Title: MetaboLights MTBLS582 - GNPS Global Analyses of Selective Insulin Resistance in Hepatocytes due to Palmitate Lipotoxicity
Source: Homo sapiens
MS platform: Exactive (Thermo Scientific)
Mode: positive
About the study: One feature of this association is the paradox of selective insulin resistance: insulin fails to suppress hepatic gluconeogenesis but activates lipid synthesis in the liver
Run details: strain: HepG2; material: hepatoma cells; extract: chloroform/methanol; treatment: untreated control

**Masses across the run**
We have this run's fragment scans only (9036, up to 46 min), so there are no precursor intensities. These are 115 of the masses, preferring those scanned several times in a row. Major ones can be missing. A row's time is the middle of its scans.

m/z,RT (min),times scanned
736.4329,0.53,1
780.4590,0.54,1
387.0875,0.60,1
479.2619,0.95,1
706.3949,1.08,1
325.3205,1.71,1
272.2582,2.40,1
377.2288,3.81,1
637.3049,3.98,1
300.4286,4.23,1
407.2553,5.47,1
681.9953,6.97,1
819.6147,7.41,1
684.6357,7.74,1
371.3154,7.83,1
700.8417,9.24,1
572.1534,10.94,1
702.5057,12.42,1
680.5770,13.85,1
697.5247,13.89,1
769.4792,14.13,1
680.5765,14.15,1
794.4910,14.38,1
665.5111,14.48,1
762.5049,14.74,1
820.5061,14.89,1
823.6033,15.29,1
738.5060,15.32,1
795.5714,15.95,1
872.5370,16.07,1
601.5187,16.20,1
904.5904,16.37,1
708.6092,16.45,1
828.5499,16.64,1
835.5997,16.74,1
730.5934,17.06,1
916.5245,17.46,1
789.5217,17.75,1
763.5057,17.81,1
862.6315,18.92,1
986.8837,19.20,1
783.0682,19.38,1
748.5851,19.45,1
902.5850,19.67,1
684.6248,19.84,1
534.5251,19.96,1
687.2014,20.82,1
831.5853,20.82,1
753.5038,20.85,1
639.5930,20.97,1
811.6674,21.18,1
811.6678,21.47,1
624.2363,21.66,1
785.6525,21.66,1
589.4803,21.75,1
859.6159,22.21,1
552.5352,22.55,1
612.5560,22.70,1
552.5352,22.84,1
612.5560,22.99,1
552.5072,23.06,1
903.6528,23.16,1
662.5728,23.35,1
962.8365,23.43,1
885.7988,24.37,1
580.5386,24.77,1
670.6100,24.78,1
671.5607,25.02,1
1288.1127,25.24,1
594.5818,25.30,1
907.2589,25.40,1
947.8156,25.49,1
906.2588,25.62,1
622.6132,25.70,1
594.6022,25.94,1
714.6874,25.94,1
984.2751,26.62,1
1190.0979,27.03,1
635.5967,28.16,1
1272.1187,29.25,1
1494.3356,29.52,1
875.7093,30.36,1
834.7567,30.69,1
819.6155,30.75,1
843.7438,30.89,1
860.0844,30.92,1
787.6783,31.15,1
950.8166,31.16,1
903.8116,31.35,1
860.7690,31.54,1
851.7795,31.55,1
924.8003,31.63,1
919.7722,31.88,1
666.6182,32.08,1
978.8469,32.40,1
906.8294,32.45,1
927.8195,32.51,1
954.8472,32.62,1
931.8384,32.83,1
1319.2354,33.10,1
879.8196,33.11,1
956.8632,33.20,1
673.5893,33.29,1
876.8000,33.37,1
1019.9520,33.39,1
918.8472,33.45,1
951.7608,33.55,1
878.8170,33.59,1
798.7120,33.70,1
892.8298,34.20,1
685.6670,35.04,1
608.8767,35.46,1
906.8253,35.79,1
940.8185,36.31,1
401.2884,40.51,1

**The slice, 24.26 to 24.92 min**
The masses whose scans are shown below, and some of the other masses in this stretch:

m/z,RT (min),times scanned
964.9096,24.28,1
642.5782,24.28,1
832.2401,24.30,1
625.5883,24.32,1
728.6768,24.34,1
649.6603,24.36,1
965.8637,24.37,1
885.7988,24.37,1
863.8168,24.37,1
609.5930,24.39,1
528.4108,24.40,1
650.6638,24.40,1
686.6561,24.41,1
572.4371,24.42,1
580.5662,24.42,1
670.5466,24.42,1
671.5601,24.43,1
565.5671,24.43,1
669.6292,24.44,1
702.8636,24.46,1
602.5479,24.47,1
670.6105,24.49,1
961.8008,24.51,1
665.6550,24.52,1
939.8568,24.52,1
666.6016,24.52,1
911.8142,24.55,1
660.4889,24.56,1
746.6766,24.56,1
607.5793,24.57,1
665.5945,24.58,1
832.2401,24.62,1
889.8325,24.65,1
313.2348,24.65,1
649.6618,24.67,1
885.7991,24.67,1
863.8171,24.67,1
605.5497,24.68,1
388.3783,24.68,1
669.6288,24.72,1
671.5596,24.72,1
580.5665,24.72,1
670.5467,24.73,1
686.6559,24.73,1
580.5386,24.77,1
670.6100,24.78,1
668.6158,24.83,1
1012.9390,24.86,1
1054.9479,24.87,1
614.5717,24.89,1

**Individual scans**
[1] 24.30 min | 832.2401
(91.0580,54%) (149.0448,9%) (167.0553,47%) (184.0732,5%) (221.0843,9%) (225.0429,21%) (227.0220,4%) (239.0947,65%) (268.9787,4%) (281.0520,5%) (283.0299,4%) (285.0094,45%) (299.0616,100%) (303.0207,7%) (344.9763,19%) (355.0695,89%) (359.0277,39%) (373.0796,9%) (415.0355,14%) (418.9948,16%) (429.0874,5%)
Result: Likely siloxane background ion.

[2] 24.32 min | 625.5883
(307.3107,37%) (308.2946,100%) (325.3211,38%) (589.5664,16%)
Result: Ion formula C38H77N2O4+; adduct and structure open.

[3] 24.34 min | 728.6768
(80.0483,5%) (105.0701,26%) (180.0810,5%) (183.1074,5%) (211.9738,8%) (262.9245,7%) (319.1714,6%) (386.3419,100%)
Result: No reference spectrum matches. Formula candidates: C44H90NO6+ 0.78. The first would be C44H86O6 as [M+NH4]+. Under C44H90NO6+: peaks explained: 386.3419 C26H44NO+, 105.0701 C8H9+.

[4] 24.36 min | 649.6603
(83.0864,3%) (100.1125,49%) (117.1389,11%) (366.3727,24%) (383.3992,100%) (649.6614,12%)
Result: Ion formula C42H85N2O2+; adduct and structure open.

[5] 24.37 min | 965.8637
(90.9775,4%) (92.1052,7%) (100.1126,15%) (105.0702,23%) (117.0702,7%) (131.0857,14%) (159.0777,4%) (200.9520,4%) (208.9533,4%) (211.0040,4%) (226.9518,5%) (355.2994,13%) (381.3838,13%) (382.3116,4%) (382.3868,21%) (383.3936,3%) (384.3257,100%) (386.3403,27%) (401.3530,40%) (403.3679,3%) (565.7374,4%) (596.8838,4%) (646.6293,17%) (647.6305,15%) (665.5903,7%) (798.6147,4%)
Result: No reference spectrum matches. No formula scored well. By mass alone: 131.0857 C10H11+, 117.0702 C9H9+, 105.0702 C8H9+, 100.1126 C6H14N+.

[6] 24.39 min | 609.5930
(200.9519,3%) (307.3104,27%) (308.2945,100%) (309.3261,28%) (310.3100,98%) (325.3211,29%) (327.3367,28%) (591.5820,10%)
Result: Ion formula C38H77N2O3+; adduct and structure open.

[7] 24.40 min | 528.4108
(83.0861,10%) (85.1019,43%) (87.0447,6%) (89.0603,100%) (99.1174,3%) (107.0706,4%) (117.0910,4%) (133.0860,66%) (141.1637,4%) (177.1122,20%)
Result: Tentatively CCCCCCCCCCOCCOCCOCCOCCOCCOCCOCCOCCO or a related isomer (C26H54O9, [M+NH4]+). Class: Organooxygen compounds.
Chance of each structure for C26H54O9 [M+NH4]+:
- CCCCCCCCCCOCCOCCOCCOCCOCCOCCOCCOCCO: 47%
- CC(C)CCCCCCCOCCOCCOCCOCCOCCOCCOCCOCCO: 8%
- CCCCCC(CCC)COCCOCCOCCOCCOCCOCCOCCOCCO: 4%
- something else: 41%
Peak assignments:
- 83.0861: C6H11+
- 85.1019: C6H13+
- 87.0447: C4H7O2+
- 89.0603: C4H9O2+
- 133.0860: C6H13O3+
- 177.1122: C8H17O4+

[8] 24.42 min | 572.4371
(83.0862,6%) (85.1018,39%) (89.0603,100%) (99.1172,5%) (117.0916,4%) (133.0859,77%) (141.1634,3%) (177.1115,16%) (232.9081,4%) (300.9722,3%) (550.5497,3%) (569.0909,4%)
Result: Tentatively CCCCCCCCCCOCCOCCOCCOCCOCCOCCOCCOCCOCCO or a related isomer (C28H58O10, [M+NH4]+). Class: Organooxygen compounds.
Chance of each structure for C28H58O10 [M+NH4]+:
- CCCCCCCCCCOCCOCCOCCOCCOCCOCCOCCOCCOCCO: 32%
- CC(C)CCCCCCCOCCOCCOCCOCCOCCOCCOCCOCCOCCO: 4%
- something else: 64%
Peak assignments:
- 83.0862: C6H11+
- 85.1018: C6H13+
- 89.0603: C4H9O2+
- 99.1172: C7H15+
- 133.0859: C6H13O3+

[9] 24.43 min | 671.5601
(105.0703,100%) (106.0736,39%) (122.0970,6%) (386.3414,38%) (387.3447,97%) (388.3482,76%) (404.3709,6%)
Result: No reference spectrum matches. No formula scored well. By mass alone: 122.0970 C8H12N+, 105.0703 C8H9+.

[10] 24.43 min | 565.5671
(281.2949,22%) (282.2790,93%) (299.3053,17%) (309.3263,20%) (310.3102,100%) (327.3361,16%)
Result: Ion formula C36H73N2O2+; adduct and structure open.

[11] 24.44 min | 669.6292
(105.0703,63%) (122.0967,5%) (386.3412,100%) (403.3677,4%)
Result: C44H81N2O2+; most likely C44H80N2O2 as [M+H]+. No structure assigned.

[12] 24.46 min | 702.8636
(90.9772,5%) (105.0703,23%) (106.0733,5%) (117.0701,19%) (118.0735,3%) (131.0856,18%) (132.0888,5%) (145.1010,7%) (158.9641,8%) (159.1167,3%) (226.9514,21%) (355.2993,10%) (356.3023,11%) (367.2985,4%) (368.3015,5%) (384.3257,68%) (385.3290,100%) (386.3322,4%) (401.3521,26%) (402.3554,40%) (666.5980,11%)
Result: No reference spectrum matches. No formula scored well. By mass alone: 131.0856 C10H11+, 117.0701 C9H9+, 105.0703 C8H9+.

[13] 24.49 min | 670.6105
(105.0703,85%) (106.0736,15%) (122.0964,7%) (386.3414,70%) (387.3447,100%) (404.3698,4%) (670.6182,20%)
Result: Ion formula C42H81NNaO3+; adduct and structure open. Another ion of the same compound would help confirm this.
Peak assignments:
- 105.0703: C8H9+
- 122.0964: C8H12N+
- 386.3414: C24H45NNaO+
- 670.6182: C42H81NNaO3+ precursor

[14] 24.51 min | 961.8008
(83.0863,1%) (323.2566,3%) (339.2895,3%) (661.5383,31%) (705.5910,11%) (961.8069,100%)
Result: Best ion formula, uncertain: C57H110NaO9+.
Peak assignments:
- 323.2566: C18H36NaO3+
- 661.5383: C39H74NaO6+
- 705.5910: C40H81O9+
- 961.8069: C57H110NaO9+ precursor

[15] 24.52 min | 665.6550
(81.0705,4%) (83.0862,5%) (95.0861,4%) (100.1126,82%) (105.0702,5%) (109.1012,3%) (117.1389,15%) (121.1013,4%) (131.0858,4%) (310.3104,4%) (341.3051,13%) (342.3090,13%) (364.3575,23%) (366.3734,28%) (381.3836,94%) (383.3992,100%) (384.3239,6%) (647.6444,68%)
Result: C42H85N2O3+; most likely C42H84N2O3 as [M+H]+. No structure assigned.

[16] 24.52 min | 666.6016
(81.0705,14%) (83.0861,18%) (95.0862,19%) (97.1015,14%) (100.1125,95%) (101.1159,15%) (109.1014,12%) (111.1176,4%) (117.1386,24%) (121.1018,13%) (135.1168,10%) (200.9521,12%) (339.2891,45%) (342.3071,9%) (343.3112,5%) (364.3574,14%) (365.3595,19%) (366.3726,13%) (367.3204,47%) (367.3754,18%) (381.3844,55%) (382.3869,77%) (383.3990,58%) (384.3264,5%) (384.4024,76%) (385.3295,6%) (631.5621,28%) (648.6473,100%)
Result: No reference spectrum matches. No formula scored well. By mass alone: 121.1018 C9H13+, 117.1386 C6H17N2+, 109.1014 C8H13+, 100.1125 C6H14N+, 97.1015 C7H13+, 95.0862 C7H11+, 83.0861 C6H11+, 81.0705 C6H9+.

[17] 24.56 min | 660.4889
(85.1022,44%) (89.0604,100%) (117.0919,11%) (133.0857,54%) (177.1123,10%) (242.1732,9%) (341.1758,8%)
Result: Tentatively CCCCCCCCCCOCCOCCOCCOCCOCCOCCOCCOCCOCCOCCOCCO or a related isomer (C32H66O12, [M+NH4]+). Class: Organooxygen compounds.
Chance of each structure for C32H66O12 [M+NH4]+:
- CCCCCCCCCCOCCOCCOCCOCCOCCOCCOCCOCCOCCOCCOCCO: 35%
- something else: 65%
Peak assignments:
- 85.1022: C6H13+
- 89.0604: C4H9O2+
- 117.0919: C6H13O2+
- 133.0857: C6H13O3+
- 177.1123: C8H17O4+

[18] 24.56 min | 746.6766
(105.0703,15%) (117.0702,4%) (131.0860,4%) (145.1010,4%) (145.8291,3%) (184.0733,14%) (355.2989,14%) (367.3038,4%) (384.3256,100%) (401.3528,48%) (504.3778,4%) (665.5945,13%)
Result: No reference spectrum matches. Formula candidates: C46H88N3O4+ 0.47. By mass alone: 105.0703 C8H9+.

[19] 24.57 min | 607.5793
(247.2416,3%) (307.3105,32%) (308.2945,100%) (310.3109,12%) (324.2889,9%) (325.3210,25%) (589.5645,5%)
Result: C38H75N2O3+; most likely C38H74N2O3 as [M+H]+. No structure assigned.

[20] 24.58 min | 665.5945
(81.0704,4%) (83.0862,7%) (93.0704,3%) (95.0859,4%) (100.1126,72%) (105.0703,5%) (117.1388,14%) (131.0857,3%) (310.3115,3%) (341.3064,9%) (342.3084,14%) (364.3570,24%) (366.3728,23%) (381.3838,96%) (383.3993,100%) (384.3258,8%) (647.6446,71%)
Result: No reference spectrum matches. No formula scored well. By mass alone: 117.1388 C6H17N2+, 100.1126 C6H14N+, 83.0862 C6H11+.

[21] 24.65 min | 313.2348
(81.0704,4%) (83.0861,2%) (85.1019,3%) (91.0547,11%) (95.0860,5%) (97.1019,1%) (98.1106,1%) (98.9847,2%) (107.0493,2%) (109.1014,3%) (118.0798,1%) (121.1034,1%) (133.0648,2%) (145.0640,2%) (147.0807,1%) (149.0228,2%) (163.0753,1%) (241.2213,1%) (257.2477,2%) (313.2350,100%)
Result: C16H34NaO4+; most likely C16H34O4 as [M+Na]+. No structure assigned. Another ion of the same compound would help confirm this.
Peak assignments:
- 81.0704: C6H9+
- 83.0861: C6H11+
- 85.1019: C6H13+
- 91.0547: C7H7+
- 95.0860: C7H11+
- 97.1019: C7H13+
- 109.1014: C8H13+
- 313.2350: C16H34NaO4+ precursor

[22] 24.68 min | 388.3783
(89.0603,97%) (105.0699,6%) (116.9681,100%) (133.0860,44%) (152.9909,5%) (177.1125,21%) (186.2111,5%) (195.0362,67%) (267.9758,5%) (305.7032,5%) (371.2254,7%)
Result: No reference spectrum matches. No formula scored well. By mass alone: 133.0860 C6H13O3+, 105.0699 C8H9+, 89.0603 C4H9O2+. Commonly read as 133.0860 (polyethylene glycol unit), 89.0603 (polyethylene glycol unit), though other structures fit.

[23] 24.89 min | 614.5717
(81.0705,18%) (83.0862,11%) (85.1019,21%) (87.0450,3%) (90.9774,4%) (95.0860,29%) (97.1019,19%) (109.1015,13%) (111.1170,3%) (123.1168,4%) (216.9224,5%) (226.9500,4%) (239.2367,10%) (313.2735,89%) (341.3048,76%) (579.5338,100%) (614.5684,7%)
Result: diacylglycerol; DG 16:0_18:0; C37H72O5; [M+NH4]+.
Peak assignments:
- 81.0705: C6H9+
- 83.0862: C6H11+
- 85.1019: C6H13+
- 95.0860: C7H11+
- 97.1019: C7H13+
- 109.1015: C8H13+
- 123.1168: C9H15+
- 614.5684: C37H76NO5+ precursor

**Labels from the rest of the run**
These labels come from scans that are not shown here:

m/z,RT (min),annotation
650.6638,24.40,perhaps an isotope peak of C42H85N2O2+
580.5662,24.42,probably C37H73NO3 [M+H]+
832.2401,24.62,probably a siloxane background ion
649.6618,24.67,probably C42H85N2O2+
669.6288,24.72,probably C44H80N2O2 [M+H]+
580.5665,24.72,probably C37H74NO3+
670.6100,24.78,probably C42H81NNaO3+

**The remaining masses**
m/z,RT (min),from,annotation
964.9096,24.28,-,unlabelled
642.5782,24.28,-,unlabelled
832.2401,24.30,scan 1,probably a siloxane background ion
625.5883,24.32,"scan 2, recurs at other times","probably C38H77N2O4+ (perhaps background, or a peak's tail)"
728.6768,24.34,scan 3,unlabelled
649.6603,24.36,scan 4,probably C42H85N2O2+
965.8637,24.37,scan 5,unlabelled
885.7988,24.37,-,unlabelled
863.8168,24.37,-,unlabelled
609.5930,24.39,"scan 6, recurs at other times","probably C38H77N2O3+ (perhaps background, or a peak's tail)"
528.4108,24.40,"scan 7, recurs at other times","tentatively CCCCCCCCCCOCCOCCOCCOCCOCCOCCOCCOCCO or an isomer, C26H54O9 [M+NH4]+, usually a lab contaminant (perhaps background, or a peak's tail)"
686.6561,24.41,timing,probably [M+NH4]+ of the molecule that gives 669.6292 (C44H80N2O2)
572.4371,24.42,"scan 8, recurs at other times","tentatively CCCCCCCCCCOCCOCCOCCOCCOCCOCCOCCOCCOCCO or an isomer, C28H58O10 [M+NH4]+, usually a lab contaminant (perhaps background, or a peak's tail)"
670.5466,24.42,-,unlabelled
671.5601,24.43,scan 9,unlabelled
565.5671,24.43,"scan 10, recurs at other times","probably C36H73N2O2+ (perhaps background, or a peak's tail)"
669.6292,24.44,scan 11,probably C44H80N2O2 [M+H]+
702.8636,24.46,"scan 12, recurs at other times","unlabelled (perhaps background, or a peak's tail)"
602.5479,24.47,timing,probably [M+Na]+ of the molecule that gives 580.5662 (C37H73NO3)
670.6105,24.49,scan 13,probably C42H81NNaO3+
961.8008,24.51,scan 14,tentatively C57H110NaO9+
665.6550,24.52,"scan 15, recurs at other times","probably C42H84N2O3 [M+H]+ (perhaps background, or a peak's tail)"
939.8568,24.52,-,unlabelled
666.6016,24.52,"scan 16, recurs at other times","unlabelled (perhaps background, or a peak's tail)"
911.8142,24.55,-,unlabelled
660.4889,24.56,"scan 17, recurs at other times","tentatively CCCCCCCCCCOCCOCCOCCOCCOCCOCCOCCOCCOCCOCCOCCO or an isomer, C32H66O12 [M+NH4]+, usually a lab contaminant (perhaps background, or a peak's tail)"
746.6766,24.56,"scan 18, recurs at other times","unlabelled (perhaps background, or a peak's tail)"
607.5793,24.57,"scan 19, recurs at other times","probably C38H74N2O3 [M+H]+ (perhaps background, or a peak's tail)"
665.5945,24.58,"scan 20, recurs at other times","unlabelled (perhaps background, or a peak's tail)"
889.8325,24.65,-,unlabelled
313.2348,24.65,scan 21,probably C16H34O4 [M+Na]+
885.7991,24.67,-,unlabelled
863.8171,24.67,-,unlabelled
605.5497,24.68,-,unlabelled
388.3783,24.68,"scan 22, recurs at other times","unlabelled (perhaps background, or a peak's tail)"
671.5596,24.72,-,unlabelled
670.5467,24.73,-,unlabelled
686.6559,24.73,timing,probably [M+NH4]+ of the molecule that gives 669.6288 (C44H80N2O2)
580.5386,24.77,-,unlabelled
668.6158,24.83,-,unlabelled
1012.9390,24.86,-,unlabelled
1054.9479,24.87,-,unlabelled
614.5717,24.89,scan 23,"DG 16:0_18:0, C37H72O5 [M+NH4]+"

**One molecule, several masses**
- At 24.42 min, 2 masses probably come from one molecule, C37H73NO3: 580.5662 [M+H]+ and 602.5479 [M+Na]+.
- At 24.44 min, 2 masses probably come from one molecule, C44H80N2O2: 669.6292 [M+H]+ and 686.6561 [M+NH4]+.
- At 24.72 min, 2 masses probably come from one molecule, C44H80N2O2: 669.6288 [M+H]+ and 686.6559 [M+NH4]+.